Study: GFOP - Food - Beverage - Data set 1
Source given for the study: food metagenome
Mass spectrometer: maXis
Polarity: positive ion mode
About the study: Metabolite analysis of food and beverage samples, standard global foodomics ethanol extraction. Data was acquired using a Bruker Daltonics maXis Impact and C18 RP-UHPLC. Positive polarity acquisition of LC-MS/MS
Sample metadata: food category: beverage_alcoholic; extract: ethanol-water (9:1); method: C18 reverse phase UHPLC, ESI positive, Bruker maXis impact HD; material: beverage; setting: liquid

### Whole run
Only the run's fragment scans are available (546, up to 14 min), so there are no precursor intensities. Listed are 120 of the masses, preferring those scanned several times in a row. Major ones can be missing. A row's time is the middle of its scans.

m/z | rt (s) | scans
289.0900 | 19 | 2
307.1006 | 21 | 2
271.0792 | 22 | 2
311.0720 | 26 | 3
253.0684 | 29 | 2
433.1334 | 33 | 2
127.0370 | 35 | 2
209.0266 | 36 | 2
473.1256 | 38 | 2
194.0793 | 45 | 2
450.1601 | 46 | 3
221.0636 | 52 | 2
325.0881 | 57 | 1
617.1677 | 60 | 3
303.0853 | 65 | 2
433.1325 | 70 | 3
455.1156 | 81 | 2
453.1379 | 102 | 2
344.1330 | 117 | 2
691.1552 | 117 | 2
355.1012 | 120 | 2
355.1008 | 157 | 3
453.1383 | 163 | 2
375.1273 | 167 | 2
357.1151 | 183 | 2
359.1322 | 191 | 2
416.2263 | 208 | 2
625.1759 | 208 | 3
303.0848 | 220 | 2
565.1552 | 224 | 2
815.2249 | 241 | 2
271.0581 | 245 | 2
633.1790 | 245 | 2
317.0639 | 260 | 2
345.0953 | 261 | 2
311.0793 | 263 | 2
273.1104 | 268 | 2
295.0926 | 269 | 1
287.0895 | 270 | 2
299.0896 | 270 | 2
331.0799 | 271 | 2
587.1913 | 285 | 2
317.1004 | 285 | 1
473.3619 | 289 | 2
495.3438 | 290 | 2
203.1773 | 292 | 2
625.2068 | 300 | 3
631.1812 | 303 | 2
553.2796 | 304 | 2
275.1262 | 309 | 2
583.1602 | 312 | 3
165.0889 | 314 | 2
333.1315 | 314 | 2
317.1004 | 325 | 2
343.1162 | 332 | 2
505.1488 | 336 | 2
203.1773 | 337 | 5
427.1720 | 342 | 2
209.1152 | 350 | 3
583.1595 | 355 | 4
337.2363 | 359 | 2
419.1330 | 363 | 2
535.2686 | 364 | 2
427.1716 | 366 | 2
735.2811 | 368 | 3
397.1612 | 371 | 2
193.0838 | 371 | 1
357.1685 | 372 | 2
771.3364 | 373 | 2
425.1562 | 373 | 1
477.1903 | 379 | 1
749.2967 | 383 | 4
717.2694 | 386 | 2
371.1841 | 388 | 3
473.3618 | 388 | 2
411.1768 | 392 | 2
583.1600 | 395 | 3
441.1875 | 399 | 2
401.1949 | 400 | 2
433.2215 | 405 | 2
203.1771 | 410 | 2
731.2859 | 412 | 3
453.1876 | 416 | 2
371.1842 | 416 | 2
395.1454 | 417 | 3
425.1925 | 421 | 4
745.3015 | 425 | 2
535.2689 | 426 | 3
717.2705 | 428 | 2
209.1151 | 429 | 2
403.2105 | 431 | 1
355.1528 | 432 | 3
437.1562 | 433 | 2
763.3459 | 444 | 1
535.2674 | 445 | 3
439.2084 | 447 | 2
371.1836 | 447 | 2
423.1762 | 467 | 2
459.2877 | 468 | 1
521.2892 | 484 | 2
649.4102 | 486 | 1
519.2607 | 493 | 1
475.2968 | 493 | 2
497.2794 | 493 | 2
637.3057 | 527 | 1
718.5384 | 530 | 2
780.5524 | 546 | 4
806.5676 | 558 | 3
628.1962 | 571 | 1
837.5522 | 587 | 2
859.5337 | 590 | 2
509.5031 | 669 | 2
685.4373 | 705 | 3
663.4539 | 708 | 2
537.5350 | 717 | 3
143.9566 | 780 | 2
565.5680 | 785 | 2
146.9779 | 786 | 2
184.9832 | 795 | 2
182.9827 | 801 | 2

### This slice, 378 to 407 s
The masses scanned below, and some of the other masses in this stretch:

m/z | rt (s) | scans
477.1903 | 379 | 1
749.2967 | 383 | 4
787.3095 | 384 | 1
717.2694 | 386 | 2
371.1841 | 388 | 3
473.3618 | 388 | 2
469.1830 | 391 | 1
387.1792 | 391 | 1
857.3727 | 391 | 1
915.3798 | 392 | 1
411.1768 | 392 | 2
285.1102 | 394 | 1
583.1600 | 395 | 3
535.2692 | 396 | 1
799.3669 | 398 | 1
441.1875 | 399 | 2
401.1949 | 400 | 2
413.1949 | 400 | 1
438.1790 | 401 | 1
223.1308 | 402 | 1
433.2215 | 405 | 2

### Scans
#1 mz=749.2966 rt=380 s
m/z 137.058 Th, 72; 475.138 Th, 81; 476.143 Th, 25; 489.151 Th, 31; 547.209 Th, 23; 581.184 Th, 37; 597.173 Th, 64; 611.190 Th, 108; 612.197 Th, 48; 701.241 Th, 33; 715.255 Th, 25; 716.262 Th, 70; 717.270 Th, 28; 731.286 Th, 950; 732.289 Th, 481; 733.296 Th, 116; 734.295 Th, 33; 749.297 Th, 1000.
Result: Formula candidates: C37H49O16+, score 0.87. If right, neutral C37H48O16, [M+H]+. Assuming C37H49O16+: fragment formulas: 731.286 C37H47O15+, 611.190 C28H35O15+, 597.173 C27H33O15+, 475.138 C20H27O13+, 137.058 C8H9O2+.

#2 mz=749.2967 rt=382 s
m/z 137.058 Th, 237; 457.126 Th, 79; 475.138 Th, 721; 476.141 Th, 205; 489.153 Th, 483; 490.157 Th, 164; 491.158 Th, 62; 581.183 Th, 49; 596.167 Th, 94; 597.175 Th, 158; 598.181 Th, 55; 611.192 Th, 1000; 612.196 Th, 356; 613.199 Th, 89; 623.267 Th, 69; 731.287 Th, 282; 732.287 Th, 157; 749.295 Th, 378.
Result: Formula candidates: C35H50NaO16+, score 0.66. If right, neutral C35H50O16, [M+Na]+. Assuming C35H50NaO16+: assigned product ions: 731.287 C35H48NaO15+, 623.267 C31H43O13+, 581.183 C27H33O14+, 137.058 C8H9O2+.

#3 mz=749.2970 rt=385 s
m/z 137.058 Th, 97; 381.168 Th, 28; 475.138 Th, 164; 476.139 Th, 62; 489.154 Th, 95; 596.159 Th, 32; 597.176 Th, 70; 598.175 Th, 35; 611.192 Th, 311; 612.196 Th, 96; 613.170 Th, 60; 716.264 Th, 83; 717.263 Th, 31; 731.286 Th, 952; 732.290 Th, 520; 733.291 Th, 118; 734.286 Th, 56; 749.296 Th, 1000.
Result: Formula candidates: C36H44F3N4O10+, score 0.85; C36H46N4NaO12+, score 0.14. If right, neutral C36H43F3N4O10, [M+H]+. Assuming C36H44F3N4O10+: assigned product ions: 731.286 C36H42F3N4O9+, 613.170 C26H28F3N4O10+.

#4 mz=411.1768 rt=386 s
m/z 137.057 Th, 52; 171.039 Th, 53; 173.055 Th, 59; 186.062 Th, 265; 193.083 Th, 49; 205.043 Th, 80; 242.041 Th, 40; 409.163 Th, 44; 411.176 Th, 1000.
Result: C22H28NaO6+; most likely C22H28O6 as [M+Na]+. No structure assigned.
Peak formulas, by exact mass:
  171.039 C9H8NaO2+
  173.055 C9H10NaO2+
  193.083 C11H13O3+
  411.176 C22H28NaO6+ precursor
Candidates for C22H28O6 [M+Na]+, with the chance of each:
  CC=Cc1ccc(OC(C)C(O)c2cc(OC)c(OC)c(OC)c2)c(OC)c1, p=0.42
  C=CCc1ccc(OC(C)C(O)c2cc(OC)c(OC)c(OC)c2)c(OC)c1, p=0.30
  none of these, p=0.28

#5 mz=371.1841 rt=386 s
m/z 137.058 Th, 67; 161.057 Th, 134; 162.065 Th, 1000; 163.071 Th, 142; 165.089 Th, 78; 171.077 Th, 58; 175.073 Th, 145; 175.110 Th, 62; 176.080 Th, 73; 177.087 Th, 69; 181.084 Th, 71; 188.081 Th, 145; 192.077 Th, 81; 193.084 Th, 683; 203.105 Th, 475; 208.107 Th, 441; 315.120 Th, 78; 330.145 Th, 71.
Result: C22H27O5+; most likely C22H26O5 as [M+H]+. No structure assigned.
Peak formulas, by exact mass:
  137.058 C8H9O2+
  161.057 C10H9O2+
  165.089 C10H13O2+
  171.077 C12H11O+
  175.073 C11H11O2+
  175.110 C12H15O+
  181.084 C10H13O3+
  193.084 C11H13O3+
  203.105 C13H15O2+
  315.120 C18H19O5+ loss of C4H8
Candidates, with the chance of each:
  C=CCc1ccc(OC(C)C(O)c2cc(OC)c(OC)c(OC)c2)c(OC)c1 as [M+H-H2O]+, p=0.07
  C=CCc1cc(OC)c2c(c1)C(C)C(c1cc(OC)c(OC)c(OC)c1)O2 as [M+H]+ (in silico), p=0.06
  C=CCc1cc2c(cc1OC)OC(c1cc(OC)c(OC)c(OC)c1)C2C as [M+H]+ (in silico), p=0.05
  none of these, p=0.82

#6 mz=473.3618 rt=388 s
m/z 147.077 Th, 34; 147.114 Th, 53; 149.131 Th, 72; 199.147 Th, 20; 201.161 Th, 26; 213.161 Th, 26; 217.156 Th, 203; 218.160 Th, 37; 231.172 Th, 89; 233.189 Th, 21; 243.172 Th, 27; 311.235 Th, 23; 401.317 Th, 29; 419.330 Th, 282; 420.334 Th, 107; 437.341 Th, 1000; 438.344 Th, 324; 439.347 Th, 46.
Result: Ion formula C30H49O4+; adduct and structure open.

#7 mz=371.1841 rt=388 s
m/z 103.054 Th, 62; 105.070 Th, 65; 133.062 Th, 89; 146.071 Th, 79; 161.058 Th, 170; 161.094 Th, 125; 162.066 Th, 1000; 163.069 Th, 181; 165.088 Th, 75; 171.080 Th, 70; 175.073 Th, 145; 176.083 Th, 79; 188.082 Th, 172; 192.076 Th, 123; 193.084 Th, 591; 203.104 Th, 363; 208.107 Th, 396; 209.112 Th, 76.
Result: C22H27O5+; most likely C22H26O5 as [M+H]+. No structure assigned.
Peak formulas, by exact mass:
  103.054 C8H7+
  105.070 C8H9+
  133.062 C9H9O+
  161.058 C10H9O2+
  161.094 C11H13O+
  165.088 C10H13O2+
  175.073 C11H11O2+
  193.084 C11H13O3+
  203.104 C13H15O2+
Candidates, with the chance of each:
  C=CCc1ccc(OC(C)C(O)c2cc(OC)c(OC)c(OC)c2)c(OC)c1 as [M+H-H2O]+, p=0.07
  C=CCc1cc(OC)c2c(c1)C(C)C(c1cc(OC)c(OC)c(OC)c1)O2 as [M+H]+ (in silico), p=0.06
  C=CCc1cc2c(cc1OC)OC(c1cc(OC)c(OC)c(OC)c1)C2C as [M+H]+ (in silico), p=0.05
  none of these, p=0.82

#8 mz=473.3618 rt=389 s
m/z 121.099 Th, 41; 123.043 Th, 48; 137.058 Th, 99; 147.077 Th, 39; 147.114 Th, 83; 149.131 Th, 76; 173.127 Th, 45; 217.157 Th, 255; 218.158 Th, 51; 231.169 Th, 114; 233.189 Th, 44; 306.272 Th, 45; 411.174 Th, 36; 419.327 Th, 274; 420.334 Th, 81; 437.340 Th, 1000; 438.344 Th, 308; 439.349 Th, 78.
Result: Ion formula C30H49O4+; adduct and structure open.
Peak formulas, by exact mass:
  121.099 C9H13+
  123.043 C7H7O2+
  137.058 C8H9O2+
  147.114 C11H15+
  149.131 C11H17+
  217.157 C15H21O+
  233.189 C16H25O+
  419.327 C30H43O+ loss of 3 H2O
  437.340 C30H45O2+ loss of 2 H2O

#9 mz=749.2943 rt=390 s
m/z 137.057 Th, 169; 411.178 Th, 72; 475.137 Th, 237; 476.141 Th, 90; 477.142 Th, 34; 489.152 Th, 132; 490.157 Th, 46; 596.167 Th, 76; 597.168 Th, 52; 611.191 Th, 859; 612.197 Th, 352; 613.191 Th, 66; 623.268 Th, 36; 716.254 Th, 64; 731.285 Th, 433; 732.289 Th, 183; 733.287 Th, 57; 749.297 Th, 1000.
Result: Formula candidates: C32H49N2O18+, score 0.09.

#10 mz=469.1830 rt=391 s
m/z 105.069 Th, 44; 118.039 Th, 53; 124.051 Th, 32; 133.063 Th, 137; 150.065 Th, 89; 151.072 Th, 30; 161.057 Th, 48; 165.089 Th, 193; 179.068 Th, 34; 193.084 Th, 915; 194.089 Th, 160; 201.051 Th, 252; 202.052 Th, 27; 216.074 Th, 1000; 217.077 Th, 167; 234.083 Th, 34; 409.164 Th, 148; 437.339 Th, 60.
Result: C24H30NaO8+; most likely C24H30O8 as [M+Na]+. No structure assigned.
Peak formulas, by exact mass:
  105.069 C8H9+
  133.063 C9H9O+
  161.057 C10H9O2+
  165.089 C10H13O2+
  193.084 C11H13O3+

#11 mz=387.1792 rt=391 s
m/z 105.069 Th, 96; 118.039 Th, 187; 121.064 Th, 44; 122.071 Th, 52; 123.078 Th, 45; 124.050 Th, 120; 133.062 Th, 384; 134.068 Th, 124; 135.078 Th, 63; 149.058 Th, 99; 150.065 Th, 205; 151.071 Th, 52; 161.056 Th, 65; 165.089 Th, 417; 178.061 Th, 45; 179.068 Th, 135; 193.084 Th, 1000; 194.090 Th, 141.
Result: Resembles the [M+H-H2O]+ spectrum of 2-(4-Allyl-2,6-dimethoxyphenoxy)-1-(3,4,5-trimethoxyphenyl)-1-propanol (C=CCc1cc(OC)c(OC(C)C(O)c2cc(OC)c(OC)c(OC)c2)c(OC)c1, m/z 401.1959); the precursor differs by -CH2. That gives C22H27O6+. The formula is firmer than the structure.
Peak formulas, by exact mass:
  105.069 C8H9+
  121.064 C8H9O+
  133.062 C9H9O+
  135.078 C9H11O+
  149.058 C9H9O2+
  165.089 C10H13O2+
  179.068 C10H11O3+
  193.084 C11H13O3+

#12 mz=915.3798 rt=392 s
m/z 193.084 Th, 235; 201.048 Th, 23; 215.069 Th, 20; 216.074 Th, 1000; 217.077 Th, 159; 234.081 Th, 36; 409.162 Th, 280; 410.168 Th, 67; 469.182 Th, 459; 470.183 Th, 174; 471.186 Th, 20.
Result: Elutes with scan 10, and the two masses fit one molecule, C24H30O8, as [M+Na]+ there and [2M+Na]+ here. The ion is then C48H60NaO16+.
Peak formulas, by exact mass:
  193.084 C11H13O3+
Candidates for C24H30O8 [2M+Na]+, with the chance of each:
  CC=Cc1cc(OC)c(OC(C)C(OC(C)=O)c2cc(OC)c(O)c(OC)c2)c(OC)c1, p=0.20
  none of these, p=0.80

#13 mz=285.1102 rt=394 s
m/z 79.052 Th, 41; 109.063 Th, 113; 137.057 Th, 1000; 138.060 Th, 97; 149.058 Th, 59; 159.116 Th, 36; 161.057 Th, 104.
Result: [M+H]+ of C17H16O4; a weak lead is 3,9-Dimethoxypterocarpan, COc1ccc2c(c1)OC1c3ccc(OC)cc3OCC21 or something close to it.
Peak formulas, by exact mass:
  79.052 C6H7+
  109.063 C7H9O+
  137.057 C8H9O2+
  149.058 C9H9O2+
  161.057 C10H9O2+

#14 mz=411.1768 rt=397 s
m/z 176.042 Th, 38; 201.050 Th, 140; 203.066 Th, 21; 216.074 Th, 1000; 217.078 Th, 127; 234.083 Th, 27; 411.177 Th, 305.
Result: Appears at about the same time as scan 10, and together they fit one molecule, C24H30O8, as [M+Na]+ there and [M+H-2H2O]+ here. Going by this scan only: C22H28NaO6+; most likely C22H28O6 as [M+Na]+. No structure assigned.
Peak formulas, by exact mass:
  201.050 C10H10NaO3+
  411.177 C22H28NaO6+ precursor

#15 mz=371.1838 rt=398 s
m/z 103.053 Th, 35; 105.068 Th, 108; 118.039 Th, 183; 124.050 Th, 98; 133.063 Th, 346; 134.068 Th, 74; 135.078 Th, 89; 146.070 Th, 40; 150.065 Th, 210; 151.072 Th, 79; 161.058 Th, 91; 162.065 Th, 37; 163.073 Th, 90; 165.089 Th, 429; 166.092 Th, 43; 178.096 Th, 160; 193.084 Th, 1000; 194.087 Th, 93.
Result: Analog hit: 2-(4-Allyl-2,6-dimethoxyphenoxy)-1-(3,4,5-trimethoxyphenyl)-1-propanol | C=CCc1cc(OC)c(OC(C)C(O)c2cc(OC)c(OC)c(OC)c2)c(OC)c1 | [M+H-H2O]+ | delta -30.0106 | -CH2O. That gives C22H27O5+.
Peak formulas, by exact mass:
  103.053 C8H7+
  105.068 C8H9+
  133.063 C9H9O+
  135.078 C9H11O+
  161.058 C10H9O2+
  163.073 C10H11O2+
  165.089 C10H13O2+
  193.084 C11H13O3+

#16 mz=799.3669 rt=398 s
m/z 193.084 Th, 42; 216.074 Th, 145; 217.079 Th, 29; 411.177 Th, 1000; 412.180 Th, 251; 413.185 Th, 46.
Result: Ion formula probably C44H56NaO12+.
Peak formulas, by exact mass:
  193.084 C11H13O3+

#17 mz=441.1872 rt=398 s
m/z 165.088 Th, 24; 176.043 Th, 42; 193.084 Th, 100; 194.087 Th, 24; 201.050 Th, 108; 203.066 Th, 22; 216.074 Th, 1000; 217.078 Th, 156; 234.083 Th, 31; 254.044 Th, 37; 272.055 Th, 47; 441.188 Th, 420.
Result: 2-(4-Allyl-2,6-dimethoxyphenoxy)-1-(3,4,5-trimethoxyphenyl)-1-propanol, C23H30O7, [M+Na]+, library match (level 2). SMILES C=CCc1cc(OC)c(OC(C)C(O)c2cc(OC)c(OC)c(OC)c2)c(OC)c1 A positional isomer or stereoisomer could give the same spectrum.
Peak formulas, by exact mass:
  201.050 C10H10NaO3+
  441.188 C23H30NaO7+ precursor

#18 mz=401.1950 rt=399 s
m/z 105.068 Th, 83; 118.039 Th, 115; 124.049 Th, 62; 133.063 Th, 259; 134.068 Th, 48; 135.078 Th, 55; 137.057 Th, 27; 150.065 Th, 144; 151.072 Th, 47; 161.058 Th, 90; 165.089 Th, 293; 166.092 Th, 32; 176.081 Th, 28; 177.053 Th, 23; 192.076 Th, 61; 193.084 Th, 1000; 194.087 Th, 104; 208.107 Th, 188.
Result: Level 2: 2-(4-Allyl-2,6-dimethoxyphenoxy)-1-(3,4,5-trimethoxyphenyl)-1-propanol | C23H30O7 | [M+H-H2O]+ | C=CCc1cc(OC)c(OC(C)C(O)c2cc(OC)c(OC)c(OC)c2)c(OC)c1.
Peak formulas, by exact mass:
  105.068 C8H9+
  133.063 C9H9O+
  135.078 C9H11O+
  137.057 C8H9O2+
  161.058 C10H9O2+
  165.089 C10H13O2+
  177.053 C10H9O3+
  193.084 C11H13O3+ from *Oc1c(OC)cc(CC=C)cc1OC

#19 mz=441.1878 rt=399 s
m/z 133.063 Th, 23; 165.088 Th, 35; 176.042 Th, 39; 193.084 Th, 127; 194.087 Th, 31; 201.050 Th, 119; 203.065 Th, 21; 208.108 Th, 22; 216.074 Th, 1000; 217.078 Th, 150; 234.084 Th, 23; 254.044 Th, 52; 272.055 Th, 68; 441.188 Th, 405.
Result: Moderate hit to 2-(4-Allyl-2,6-dimethoxyphenoxy)-1-(3,4,5-trimethoxyphenyl)-1-propanol, C=CCc1cc(OC)c(OC(C)C(O)c2cc(OC)c(OC)c(OC)c2)c(OC)c1; C23H30O7 as [M+Na]+. The formula is firmer than the structure.
Peak formulas, by exact mass:
  201.050 C10H10NaO3+
  203.065 C10H12NaO3+
  441.188 C23H30NaO7+ precursor

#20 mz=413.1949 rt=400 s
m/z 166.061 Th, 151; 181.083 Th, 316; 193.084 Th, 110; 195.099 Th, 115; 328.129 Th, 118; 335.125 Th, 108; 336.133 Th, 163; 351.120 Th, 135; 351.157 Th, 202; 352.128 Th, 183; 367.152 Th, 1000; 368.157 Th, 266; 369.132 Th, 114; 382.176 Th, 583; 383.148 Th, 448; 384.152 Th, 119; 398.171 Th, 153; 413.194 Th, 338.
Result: Ion formula C24H29O6+; adduct and structure open.
Peak formulas, by exact mass:
  181.083 C10H13O3+
  193.084 C11H13O3+
  195.099 C11H15O3+
  335.125 C21H19O4+
  351.120 C21H19O5+
  351.157 C22H23O4+ loss of C2H6O2
  367.152 C22H23O5+ loss of C2H6O
  369.132 C21H21O6+ loss of C3H8
  413.194 C24H29O6+ precursor

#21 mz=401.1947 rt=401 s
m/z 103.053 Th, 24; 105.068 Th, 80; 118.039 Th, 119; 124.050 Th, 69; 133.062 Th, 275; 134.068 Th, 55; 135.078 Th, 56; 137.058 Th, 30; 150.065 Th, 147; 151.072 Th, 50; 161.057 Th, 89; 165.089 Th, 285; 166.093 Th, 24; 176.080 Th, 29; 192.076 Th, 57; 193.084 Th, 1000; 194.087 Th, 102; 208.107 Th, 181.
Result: [M+H-H2O]+, C23H30O7, C=CCc1cc(OC)c(OC(C)C(O)c2cc(OC)c(OC)c(OC)c2)c(OC)c1, 2-(4-Allyl-2,6-dimethoxyphenoxy)-1-(3,4,5-trimethoxyphenyl)-1-propanol [level 2].
Peak formulas, by exact mass:
  103.053 C8H7+
  105.068 C8H9+
  133.062 C9H9O+
  135.078 C9H11O+
  137.058 C8H9O2+
  161.057 C10H9O2+
  165.089 C10H13O2+
  193.084 C11H13O3+ from *Oc1c(OC)cc(CC=C)cc1OC

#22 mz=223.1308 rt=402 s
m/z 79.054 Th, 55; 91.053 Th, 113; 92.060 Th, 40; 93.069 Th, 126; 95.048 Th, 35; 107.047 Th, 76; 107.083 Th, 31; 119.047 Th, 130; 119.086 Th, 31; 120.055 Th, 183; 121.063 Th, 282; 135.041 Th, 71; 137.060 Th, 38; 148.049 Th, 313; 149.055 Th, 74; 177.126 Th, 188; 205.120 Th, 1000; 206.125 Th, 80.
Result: C13H19O3+; most likely C13H18O3 as [M+H]+. No structure assigned.
Peak formulas, by exact mass:
  79.054 C6H7+
  91.053 C7H7+
  93.069 C7H9+
  107.047 C7H7O+
  119.047 C8H7O+
  121.063 C8H9O+
  135.041 C8H7O2+ loss of C5H12O
  177.126 C12H17O+ loss of CH2O2
  205.120 C13H17O2+ loss of H2O
Candidates for C13H18O3 [M+H]+, with the chance of each:
  1-(2,6-dihydroxy-4-pentylphenyl)ethanone, CCCCCc1cc(O)c(C(C)=O)c(O)c1, p=0.06
  2-hydroxy-3-methyl-5-(3-methylbutyl)benzoic acid, Cc1cc(CCC(C)C)cc(C(=O)O)c1O, p=0.04
  1-(2,4-dihydroxy-3-pentylphenyl)ethanone, CCCCCc1c(O)ccc(C(C)=O)c1O, p=0.03
  none of these, p=0.87

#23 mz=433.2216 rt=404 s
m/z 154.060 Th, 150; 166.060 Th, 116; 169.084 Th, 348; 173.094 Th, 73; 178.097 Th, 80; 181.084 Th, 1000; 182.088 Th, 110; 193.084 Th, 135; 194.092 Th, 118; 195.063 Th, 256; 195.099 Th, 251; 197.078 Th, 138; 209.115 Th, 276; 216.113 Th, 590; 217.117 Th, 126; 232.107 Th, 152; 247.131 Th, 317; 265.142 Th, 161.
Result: [M+H]+, C24H32O7, COc1cc(C2OC(c3cc(OC)c(OC)c(OC)c3)C(C)C2C)cc(OC)c1OC, 3,4-dimethyl-2,5-bis(3,4,5-trimethoxyphenyl)oxolane [level 2] Isomers are not excluded.
Peak formulas, by exact mass:
  169.084 C9H13O3+ from *c1cc(OC)c(OC)c(OC)c1
  173.094 C12H13O+
  181.084 C10H13O3+
  193.084 C11H13O3+
  195.063 C10H11O4+
  195.099 C11H15O3+
  197.078 C10H13O4+
  209.115 C12H17O3+
  247.131 C15H19O3+
  265.142 C15H21O4+ from *C1OC(c2cc(OC)c(OC)c(OC)c2)C(C)C1C

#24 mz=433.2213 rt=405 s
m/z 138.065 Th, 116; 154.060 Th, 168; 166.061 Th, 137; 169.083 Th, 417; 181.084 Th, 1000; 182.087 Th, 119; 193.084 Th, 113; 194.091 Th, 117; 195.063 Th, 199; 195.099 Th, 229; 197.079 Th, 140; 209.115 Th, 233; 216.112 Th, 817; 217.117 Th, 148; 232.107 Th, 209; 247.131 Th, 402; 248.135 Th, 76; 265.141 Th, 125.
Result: [M+H]+ of 3,4-dimethyl-2,5-bis(3,4,5-trimethoxyphenyl)oxolane (C24H32O7); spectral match. CC1C(c2cc(OC)c(OC)c(OC)c2)OC(c2cc(OC)c(OC)c(OC)c2)C1C.
Peak formulas, by exact mass:
  169.083 C9H13O3+ from *c1cc(OC)c(OC)c(OC)c1
  181.084 C10H13O3+
  193.084 C11H13O3+
  195.063 C10H11O4+
  195.099 C11H15O3+
  197.079 C10H13O4+
  209.115 C12H17O3+
  247.131 C15H19O3+
  265.141 C15H21O4+ from *C1OC(c2cc(OC)c(OC)c(OC)c2)C(C)C1C

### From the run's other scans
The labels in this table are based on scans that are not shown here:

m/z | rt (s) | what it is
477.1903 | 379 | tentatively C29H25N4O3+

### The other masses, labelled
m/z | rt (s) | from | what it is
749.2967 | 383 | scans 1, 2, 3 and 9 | not assigned
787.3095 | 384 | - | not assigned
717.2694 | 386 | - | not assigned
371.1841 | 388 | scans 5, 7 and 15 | probably C22H26O5 [M+H]+
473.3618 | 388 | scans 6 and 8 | probably C30H49O4+
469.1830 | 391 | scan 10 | probably C24H30O8 [M+Na]+
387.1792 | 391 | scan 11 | C22H27O6+
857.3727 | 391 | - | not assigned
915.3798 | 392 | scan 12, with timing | probably [2M+Na]+ of the molecule that gives 469.1830 (C24H30O8)
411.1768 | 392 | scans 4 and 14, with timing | probably C22H28O6 [M+Na]+, though it may just be [M+H-2H2O]+ of the molecule that gives 469.1830 (C24H30O8)
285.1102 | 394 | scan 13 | tentatively 3,9-Dimethoxypterocarpan or an isomer, C17H16O4 [M+H]+
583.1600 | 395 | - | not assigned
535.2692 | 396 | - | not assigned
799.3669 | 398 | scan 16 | tentatively C44H56NaO12+
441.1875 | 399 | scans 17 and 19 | putatively 2-(4-Allyl-2,6-dimethoxyphenoxy)-1-(3,4,5-trimethoxyphenyl)-1-propanol, C23H30O7 [M+Na]+
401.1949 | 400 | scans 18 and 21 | putatively 2-(4-Allyl-2,6-dimethoxyphenoxy)-1-(3,4,5-trimethoxyphenyl)-1-propanol, C23H30O7 [M+H-H2O]+
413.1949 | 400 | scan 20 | C24H29O6+
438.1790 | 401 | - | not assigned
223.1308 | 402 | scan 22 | probably C13H18O3 [M+H]+
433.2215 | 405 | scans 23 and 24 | putatively 3,4-dimethyl-2,5-bis(3,4,5-trimethoxyphenyl)oxolane, C24H32O7 [M+H]+

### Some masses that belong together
- At 391 s, 2 masses probably come from one molecule, C24H30O8: 469.1830 [M+Na]+ and 915.3798 [2M+Na]+.